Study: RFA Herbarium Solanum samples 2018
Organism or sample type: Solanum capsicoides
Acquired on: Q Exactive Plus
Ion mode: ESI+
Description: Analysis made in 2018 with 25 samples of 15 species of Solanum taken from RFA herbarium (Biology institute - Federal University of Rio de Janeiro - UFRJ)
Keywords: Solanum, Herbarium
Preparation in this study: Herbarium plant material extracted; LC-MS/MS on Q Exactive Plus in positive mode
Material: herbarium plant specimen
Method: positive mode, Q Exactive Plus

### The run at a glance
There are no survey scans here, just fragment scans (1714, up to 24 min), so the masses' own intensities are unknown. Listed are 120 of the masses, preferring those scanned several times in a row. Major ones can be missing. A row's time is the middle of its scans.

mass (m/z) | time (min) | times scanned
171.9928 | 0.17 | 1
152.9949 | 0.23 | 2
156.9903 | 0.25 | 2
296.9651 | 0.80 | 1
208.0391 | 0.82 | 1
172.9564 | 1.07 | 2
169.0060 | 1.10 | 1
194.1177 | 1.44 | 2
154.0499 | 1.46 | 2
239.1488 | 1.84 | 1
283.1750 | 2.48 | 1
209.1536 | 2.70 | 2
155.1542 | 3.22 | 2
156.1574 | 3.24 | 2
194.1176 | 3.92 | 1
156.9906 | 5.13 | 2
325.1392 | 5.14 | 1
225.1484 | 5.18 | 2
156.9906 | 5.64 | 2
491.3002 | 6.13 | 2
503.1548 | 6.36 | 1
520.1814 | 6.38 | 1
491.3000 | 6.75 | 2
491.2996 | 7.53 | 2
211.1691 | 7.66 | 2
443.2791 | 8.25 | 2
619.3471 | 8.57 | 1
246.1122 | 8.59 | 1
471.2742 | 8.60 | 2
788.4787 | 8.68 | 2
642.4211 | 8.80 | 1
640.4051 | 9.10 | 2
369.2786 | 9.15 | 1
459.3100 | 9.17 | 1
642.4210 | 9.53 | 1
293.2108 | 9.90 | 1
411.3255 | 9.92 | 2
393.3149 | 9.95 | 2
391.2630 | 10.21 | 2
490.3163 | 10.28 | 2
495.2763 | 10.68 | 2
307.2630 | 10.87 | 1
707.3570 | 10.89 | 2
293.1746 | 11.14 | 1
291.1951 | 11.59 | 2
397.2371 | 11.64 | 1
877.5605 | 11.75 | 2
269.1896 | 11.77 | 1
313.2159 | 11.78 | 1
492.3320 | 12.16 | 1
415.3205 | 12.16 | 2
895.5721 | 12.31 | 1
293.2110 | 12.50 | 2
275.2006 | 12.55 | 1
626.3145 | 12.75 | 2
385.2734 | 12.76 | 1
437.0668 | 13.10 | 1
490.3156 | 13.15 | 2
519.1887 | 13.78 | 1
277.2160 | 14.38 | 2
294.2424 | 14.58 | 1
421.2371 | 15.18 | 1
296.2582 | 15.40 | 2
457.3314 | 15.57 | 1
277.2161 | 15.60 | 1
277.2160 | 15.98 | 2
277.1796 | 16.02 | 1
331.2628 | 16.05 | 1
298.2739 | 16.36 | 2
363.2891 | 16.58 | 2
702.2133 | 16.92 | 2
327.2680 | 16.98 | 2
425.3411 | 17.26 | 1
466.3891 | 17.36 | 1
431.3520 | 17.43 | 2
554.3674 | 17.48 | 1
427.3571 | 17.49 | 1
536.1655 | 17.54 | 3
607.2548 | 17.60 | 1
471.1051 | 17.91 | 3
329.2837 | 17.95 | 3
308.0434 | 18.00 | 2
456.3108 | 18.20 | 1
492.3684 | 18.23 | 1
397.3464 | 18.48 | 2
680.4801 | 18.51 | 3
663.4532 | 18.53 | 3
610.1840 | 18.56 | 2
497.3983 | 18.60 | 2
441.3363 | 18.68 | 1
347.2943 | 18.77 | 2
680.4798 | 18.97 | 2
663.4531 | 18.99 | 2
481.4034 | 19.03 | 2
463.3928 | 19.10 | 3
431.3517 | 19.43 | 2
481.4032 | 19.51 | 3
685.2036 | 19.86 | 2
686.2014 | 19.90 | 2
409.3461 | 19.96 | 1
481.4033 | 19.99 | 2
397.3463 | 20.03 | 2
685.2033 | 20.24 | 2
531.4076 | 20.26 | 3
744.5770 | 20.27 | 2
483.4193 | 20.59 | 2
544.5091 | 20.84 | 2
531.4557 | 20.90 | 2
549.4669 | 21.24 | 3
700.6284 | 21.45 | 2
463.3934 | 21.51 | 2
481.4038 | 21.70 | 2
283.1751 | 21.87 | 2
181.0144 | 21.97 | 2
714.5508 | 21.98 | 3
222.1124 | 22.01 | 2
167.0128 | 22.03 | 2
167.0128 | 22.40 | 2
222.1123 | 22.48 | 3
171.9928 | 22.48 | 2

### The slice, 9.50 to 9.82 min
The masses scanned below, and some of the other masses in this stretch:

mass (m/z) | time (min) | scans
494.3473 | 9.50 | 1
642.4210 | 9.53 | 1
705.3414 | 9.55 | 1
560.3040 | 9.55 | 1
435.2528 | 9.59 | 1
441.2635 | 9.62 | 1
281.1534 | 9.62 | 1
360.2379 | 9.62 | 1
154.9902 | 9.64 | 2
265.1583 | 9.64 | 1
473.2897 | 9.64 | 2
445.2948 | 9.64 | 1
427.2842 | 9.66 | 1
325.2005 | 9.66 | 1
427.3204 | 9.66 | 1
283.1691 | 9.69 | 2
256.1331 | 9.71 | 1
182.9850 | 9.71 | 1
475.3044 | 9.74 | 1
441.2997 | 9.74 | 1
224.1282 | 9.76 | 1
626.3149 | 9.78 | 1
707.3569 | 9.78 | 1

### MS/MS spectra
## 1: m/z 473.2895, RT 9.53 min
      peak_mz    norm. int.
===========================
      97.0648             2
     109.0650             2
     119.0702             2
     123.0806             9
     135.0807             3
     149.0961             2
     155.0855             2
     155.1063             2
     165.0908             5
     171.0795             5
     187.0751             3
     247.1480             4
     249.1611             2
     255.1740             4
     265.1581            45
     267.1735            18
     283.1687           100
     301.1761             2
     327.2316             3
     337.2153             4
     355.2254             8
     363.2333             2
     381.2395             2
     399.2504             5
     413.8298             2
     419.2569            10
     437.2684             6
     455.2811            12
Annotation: Composition C28H41O6+; not identified further. (p = 1.00). Class: Steroids and steroid derivatives.
Assigned peaks: 437.2684 C28H37O4+ loss of 2 H2O; 419.2569 C28H35O3+ loss of 3 H2O; 337.2153 C23H29O2+; 283.1687 C19H23O2+; 267.1735 C19H23O+; 265.1581 C19H21O+; 171.0795 C12H11O+; 165.0908 C10H13O2+; 123.0806 C8H11O+

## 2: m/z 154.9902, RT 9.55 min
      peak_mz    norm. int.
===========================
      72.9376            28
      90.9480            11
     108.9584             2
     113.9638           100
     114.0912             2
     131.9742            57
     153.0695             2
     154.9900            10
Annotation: Likely inorganic or metal-containing ion. (p = 0.80)

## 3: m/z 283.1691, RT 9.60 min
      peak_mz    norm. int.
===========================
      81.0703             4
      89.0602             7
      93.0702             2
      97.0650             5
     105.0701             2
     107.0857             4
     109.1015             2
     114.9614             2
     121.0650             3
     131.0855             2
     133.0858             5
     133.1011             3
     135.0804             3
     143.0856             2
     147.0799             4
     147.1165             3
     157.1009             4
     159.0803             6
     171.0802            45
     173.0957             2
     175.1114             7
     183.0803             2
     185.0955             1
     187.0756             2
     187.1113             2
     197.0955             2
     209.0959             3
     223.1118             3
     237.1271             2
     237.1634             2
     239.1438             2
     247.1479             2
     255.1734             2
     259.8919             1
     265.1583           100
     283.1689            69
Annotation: Composition C19H23O2+; not identified further. (p = 1.00).
Assigned peaks: 283.1689 C19H23O2+ precursor; 265.1583 C19H21O+ loss of H2O; 175.1114 C12H15O+; 171.0802 C12H11O+; 159.0803 C11H11O+; 107.0857 C8H11+; 97.0650 C6H9O+

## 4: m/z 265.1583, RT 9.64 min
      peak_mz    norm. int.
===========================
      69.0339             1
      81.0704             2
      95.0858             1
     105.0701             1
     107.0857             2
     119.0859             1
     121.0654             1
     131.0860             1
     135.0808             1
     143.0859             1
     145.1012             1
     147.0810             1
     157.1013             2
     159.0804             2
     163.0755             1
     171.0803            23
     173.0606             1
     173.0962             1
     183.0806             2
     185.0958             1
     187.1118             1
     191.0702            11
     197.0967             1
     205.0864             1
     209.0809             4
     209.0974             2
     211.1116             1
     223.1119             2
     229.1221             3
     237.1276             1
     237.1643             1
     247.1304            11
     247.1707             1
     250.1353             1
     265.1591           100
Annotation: Best ion formula, uncertain: C19H21O+.

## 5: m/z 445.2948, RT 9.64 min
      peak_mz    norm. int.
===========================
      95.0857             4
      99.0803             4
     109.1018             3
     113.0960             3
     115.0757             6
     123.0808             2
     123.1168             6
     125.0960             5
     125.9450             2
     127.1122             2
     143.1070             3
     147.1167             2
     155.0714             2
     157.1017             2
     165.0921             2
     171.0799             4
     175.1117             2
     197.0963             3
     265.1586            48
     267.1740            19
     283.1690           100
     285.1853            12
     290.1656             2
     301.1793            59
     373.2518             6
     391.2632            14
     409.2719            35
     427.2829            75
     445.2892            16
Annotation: Composition C27H41O5+; not identified further. (p = 1.00).
Assigned peaks: 427.2829 C27H39O4+ loss of H2O; 391.2632 C27H35O2+ loss of 3 H2O; 373.2518 C27H33O+; 301.1793 C19H25O3+; 285.1853 C19H25O2+; 283.1690 C19H23O2+; 267.1740 C19H23O+; 125.0960 C8H13O+; 123.1168 C9H15+; 115.0757 C6H11O2+

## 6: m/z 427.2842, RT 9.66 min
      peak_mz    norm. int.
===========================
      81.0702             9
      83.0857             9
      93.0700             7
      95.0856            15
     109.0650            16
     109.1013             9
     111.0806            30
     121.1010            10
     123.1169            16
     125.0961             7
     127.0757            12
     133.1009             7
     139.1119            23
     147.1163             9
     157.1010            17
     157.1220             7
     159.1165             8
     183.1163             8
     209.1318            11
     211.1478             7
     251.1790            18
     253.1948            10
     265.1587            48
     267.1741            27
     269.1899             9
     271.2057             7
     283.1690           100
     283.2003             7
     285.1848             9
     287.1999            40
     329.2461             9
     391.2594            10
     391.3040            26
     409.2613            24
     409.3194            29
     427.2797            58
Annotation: Tentative formulas, best first: C27H39O4+, score 0.77. Under C27H39O4+: fragments: 287.1999 C19H27O2+, 285.1848 C19H25O2+, 283.1690 C19H23O2+, 271.2057 C19H27O+, 269.1899 C19H25O+, 267.1741 C19H23O+, 265.1587 C19H21O+, 253.1948 C19H25+, 251.1790 C19H23+, 211.1478 C16H19+, 209.1318 C16H17+, 183.1163 C14H15+, 159.1165 C12H15+, 157.1220 C9H17O2+, 157.1010 C12H13+, 147.1163 C11H15+, 139.1119 C9H15O+, 133.1009 C10H13+, 127.0757 C7H11O2+, 125.0961 C8H13O+, 123.1169 C9H15+, 111.0806 C7H11O+, 109.1013 C8H13+, 109.0650 C7H9O+, 95.0856 C7H11+, 93.0700 C7H9+, 83.0857 C6H11+, 81.0702 C6H9+.

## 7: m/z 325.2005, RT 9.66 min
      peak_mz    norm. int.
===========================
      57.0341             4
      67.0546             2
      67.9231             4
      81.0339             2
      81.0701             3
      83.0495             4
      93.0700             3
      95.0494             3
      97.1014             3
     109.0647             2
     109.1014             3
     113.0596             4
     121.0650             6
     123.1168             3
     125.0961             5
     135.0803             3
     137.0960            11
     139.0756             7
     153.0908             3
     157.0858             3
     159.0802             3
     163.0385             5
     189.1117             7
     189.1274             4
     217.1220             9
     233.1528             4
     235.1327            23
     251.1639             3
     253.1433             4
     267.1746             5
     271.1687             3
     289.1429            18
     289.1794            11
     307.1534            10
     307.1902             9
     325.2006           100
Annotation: Composition C18H29O5+; not identified further. (p = 1.00).
Assigned peaks: 325.2006 C18H29O5+ precursor; 307.1902 C18H27O4+ loss of H2O; 289.1794 C18H25O3+ loss of 2 H2O; 271.1687 C18H23O2+ loss of 3 H2O; 253.1433 C14H21O4+ loss of C4H8O; 251.1639 C15H23O3+ loss of C3H6O2; 235.1327 C14H19O3+ loss of C4H10O2; 233.1528 C15H21O2+ loss of C3H8O3; 189.1274 C13H17O+; 189.1117 C9H17O4+; 163.0385 C9H7O3+; 159.0802 C11H11O+; 157.0858 C8H13O3+; 153.0908 C9H13O2+; 139.0756 C8H11O2+; 137.0960 C9H13O+; 135.0803 C9H11O+; 125.0961 C8H13O+; 123.1168 C9H15+; 121.0650 C8H9O+; 113.0596 C6H9O2+; 109.1014 C8H13+; 109.0647 C7H9O+; 97.1014 C7H13+; 95.0494 C6H7O+; 93.0700 C7H9+; 83.0495 C5H7O+; 81.0701 C6H9+; 81.0339 C5H5O+; 67.0546 C5H7+; 57.0341 C3H5O+

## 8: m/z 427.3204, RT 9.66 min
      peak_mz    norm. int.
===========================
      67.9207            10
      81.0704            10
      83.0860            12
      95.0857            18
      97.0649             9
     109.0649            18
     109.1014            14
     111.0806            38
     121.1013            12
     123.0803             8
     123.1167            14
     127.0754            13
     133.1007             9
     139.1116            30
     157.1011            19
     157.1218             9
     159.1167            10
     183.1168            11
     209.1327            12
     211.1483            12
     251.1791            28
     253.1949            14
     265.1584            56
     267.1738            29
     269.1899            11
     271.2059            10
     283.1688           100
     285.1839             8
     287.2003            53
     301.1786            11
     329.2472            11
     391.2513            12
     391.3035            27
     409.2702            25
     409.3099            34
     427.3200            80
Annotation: Best ion formula, uncertain: C28H43O3+. (p = 0.76).
Assigned peaks: 427.3200 C28H43O3+ precursor; 409.3099 C28H41O2+ loss of H2O; 329.2472 C22H33O2+ loss of C6H10O; 287.2003 C19H27O2+; 285.1839 C19H25O2+; 283.1688 C19H23O2+; 271.2059 C19H27O+; 269.1899 C19H25O+; 267.1738 C19H23O+; 253.1949 C19H25+; 251.1791 C19H23+; 211.1483 C16H19+; 209.1327 C16H17+; 183.1168 C14H15+; 159.1167 C12H15+; 157.1218 C9H17O2+; 157.1011 C12H13+; 139.1116 C9H15O+; 133.1007 C10H13+; 127.0754 C7H11O2+; 123.1167 C9H15+; 123.0803 C8H11O+; 111.0806 C7H11O+; 109.1014 C8H13+; 109.0649 C7H9O+; 97.0649 C6H9O+; 95.0857 C7H11+; 83.0860 C6H11+; 81.0704 C6H9+

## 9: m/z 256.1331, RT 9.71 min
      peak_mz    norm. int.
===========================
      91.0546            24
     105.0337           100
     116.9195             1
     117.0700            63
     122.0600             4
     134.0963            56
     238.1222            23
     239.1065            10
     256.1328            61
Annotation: Ion C16H18NO2+, likely [M+H]+ of C16H17NO2; structure open. (p = 1.00). Class: Benzene and substituted derivatives.
Assigned peaks: 256.1328 C16H18NO2+ precursor; 239.1065 C16H15O2+ loss of NH3; 238.1222 C16H16NO+ loss of H2O; 134.0963 C9H12N+; 122.0600 C7H8NO+; 117.0700 C9H9+; 105.0337 C7H5O+; 91.0546 C7H7+
Possible structures for C16H17NO2 [M+H]+ (probability): N-Benzoyl-L-phenylalaninol, O=C(NC(CO)Cc1ccccc1)c1ccccc1: 0.42; other: 0.58

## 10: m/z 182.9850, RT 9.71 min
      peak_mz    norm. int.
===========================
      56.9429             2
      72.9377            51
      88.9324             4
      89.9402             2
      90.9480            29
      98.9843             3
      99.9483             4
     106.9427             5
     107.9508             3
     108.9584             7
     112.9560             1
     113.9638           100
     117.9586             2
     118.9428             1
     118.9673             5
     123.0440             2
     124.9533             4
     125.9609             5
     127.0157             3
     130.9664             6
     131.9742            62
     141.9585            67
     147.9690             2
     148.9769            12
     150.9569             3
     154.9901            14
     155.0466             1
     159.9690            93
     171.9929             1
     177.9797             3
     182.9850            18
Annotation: Likely inorganic or metal-containing ion. (p = 0.80)

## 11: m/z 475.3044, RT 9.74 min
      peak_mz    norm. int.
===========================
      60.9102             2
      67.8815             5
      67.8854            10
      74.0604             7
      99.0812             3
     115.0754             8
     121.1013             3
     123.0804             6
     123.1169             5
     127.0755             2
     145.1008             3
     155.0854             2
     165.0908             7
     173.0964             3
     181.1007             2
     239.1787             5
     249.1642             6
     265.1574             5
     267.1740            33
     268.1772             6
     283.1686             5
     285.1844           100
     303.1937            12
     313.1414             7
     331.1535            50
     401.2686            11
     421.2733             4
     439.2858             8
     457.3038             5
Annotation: Best ion formula, uncertain: C28H43O6+. (p = 0.81).
Assigned peaks: 421.2733 C28H37O3+ loss of 3 H2O; 401.2686 C25H37O4+ loss of C3H6O2; 331.1535 C19H23O5+; 285.1844 C19H25O2+; 283.1686 C19H23O2+; 267.1740 C19H23O+; 249.1642 C19H21+; 239.1787 C18H23+; 165.0908 C10H13O2+; 123.1169 C9H15+; 123.0804 C8H11O+; 115.0754 C6H11O2+

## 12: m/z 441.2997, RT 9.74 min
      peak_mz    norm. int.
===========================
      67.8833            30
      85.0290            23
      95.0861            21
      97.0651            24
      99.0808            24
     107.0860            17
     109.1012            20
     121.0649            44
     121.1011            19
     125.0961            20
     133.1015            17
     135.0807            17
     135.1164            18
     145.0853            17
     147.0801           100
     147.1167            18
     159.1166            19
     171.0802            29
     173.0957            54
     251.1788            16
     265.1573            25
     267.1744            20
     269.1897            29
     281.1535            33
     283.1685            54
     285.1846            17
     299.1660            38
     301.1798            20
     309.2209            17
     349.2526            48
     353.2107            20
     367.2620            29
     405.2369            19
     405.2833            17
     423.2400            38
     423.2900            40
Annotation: Composition C28H41O4+; not identified further. (p = 0.97).
Assigned peaks: 423.2900 C28H39O3+ loss of H2O; 367.2620 C25H35O2+ loss of C3H6O2; 353.2107 C23H29O3+ loss of C5H12O; 349.2526 C25H33O+ loss of C3H8O3; 309.2209 C22H29O+; 301.1798 C19H25O3+; 285.1846 C19H25O2+; 283.1685 C19H23O2+; 281.1535 C19H21O2+; 269.1897 C19H25O+; 267.1744 C19H23O+; 251.1788 C19H23+; 173.0957 C12H13O+; 171.0802 C12H11O+; 159.1166 C12H15+; 147.1167 C11H15+; 147.0801 C10H11O+; 145.0853 C7H13O3+; 135.1164 C10H15+; 135.0807 C9H11O+; 133.1015 C10H13+; 125.0961 C8H13O+; 121.0649 C8H9O+; 109.1012 C8H13+; 107.0860 C8H11+; 99.0808 C6H11O+; 97.0651 C6H9O+; 95.0861 C7H11+; 85.0290 C4H5O2+

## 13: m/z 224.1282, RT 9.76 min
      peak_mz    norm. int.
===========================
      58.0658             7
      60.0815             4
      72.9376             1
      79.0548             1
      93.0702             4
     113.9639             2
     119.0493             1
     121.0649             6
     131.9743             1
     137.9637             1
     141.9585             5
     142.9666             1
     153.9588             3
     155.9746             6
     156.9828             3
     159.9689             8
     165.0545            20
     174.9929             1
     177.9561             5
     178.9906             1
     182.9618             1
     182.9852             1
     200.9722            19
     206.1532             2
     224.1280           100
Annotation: Best ion formula, uncertain: C12H18NO3+.

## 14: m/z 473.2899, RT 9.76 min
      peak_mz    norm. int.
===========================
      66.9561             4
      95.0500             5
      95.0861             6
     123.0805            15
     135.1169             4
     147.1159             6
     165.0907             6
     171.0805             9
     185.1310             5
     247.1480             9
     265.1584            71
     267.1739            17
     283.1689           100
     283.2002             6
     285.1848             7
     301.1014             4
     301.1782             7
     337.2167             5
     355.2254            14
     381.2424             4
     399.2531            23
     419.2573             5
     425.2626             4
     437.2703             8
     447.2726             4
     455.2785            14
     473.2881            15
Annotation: Composition C28H41O6+; not identified further. (p = 1.00).
Assigned peaks: 473.2881 C28H41O6+ precursor; 455.2785 C28H39O5+ loss of H2O; 447.2726 C26H39O6+ loss of C2H2; 419.2573 C28H35O3+ loss of 3 H2O; 399.2531 C25H35O4+ loss of C3H6O2; 381.2424 C25H33O3+ loss of C3H8O3; 337.2167 C23H29O2+; 285.1848 C19H25O2+; 283.1689 C19H23O2+; 267.1739 C19H23O+; 265.1584 C19H21O+; 247.1480 C19H19+; 171.0805 C12H11O+; 165.0907 C10H13O2+; 147.1159 C11H15+; 123.0805 C8H11O+; 95.0861 C7H11+; 95.0500 C6H7O+

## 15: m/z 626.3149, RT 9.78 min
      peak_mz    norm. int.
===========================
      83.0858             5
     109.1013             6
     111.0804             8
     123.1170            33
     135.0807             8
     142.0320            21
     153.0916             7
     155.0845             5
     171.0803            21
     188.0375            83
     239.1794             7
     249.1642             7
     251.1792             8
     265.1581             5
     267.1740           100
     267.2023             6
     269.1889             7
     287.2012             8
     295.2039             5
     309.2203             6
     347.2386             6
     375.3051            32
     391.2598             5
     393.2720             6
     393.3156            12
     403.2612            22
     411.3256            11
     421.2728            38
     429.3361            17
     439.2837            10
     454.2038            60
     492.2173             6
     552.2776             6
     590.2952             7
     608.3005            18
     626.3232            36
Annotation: Fragments with one fitting formula: 135.0807 C9H11O+, 123.1170 C9H15+, 111.0804 C7H11O+, 109.1013 C8H13+.

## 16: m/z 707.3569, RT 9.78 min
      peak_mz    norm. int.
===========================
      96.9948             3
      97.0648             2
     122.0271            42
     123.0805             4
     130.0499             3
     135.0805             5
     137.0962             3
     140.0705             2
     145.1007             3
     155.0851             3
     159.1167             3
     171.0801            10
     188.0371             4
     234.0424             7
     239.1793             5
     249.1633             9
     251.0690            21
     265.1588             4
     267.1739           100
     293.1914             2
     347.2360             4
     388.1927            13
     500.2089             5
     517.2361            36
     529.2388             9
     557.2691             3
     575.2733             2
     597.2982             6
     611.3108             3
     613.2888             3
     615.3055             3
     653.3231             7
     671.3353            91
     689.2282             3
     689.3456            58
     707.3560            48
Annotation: Mass differences fit H2O to 689.3456, 2 H2O to 671.3353.

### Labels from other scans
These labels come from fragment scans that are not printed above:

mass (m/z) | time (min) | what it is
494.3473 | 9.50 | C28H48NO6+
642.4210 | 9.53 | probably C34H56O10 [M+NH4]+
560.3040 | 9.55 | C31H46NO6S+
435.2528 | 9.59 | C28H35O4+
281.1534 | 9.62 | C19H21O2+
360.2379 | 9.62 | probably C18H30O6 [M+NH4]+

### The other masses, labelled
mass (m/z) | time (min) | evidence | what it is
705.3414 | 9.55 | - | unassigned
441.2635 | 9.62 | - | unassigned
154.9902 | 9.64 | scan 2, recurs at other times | probably an inorganic or metal-containing ion (perhaps background, or a peak's tail)
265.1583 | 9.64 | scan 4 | tentatively C19H21O+
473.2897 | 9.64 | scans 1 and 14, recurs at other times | C28H41O6+ (perhaps background, or a peak's tail)
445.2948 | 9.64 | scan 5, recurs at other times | C27H41O5+ (perhaps background, or a peak's tail)
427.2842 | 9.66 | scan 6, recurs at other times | unassigned (perhaps background, or a peak's tail)
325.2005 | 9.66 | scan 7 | C18H29O5+
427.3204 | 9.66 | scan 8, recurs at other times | tentatively C28H43O3+ (perhaps background, or a peak's tail)
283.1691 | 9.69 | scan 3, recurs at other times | C19H23O2+ (perhaps background, or a peak's tail)
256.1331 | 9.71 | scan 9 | probably C16H17NO2 [M+H]+
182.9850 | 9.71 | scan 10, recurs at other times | probably an inorganic or metal-containing ion (perhaps background, or a peak's tail)
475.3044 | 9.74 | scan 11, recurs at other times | tentatively C28H43O6+ (perhaps background, or a peak's tail)
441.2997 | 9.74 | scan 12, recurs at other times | C28H41O4+ (perhaps background, or a peak's tail)
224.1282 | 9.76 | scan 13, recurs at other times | tentatively C12H18NO3+ (perhaps background, or a peak's tail)
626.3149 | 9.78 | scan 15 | unassigned
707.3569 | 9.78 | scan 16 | unassigned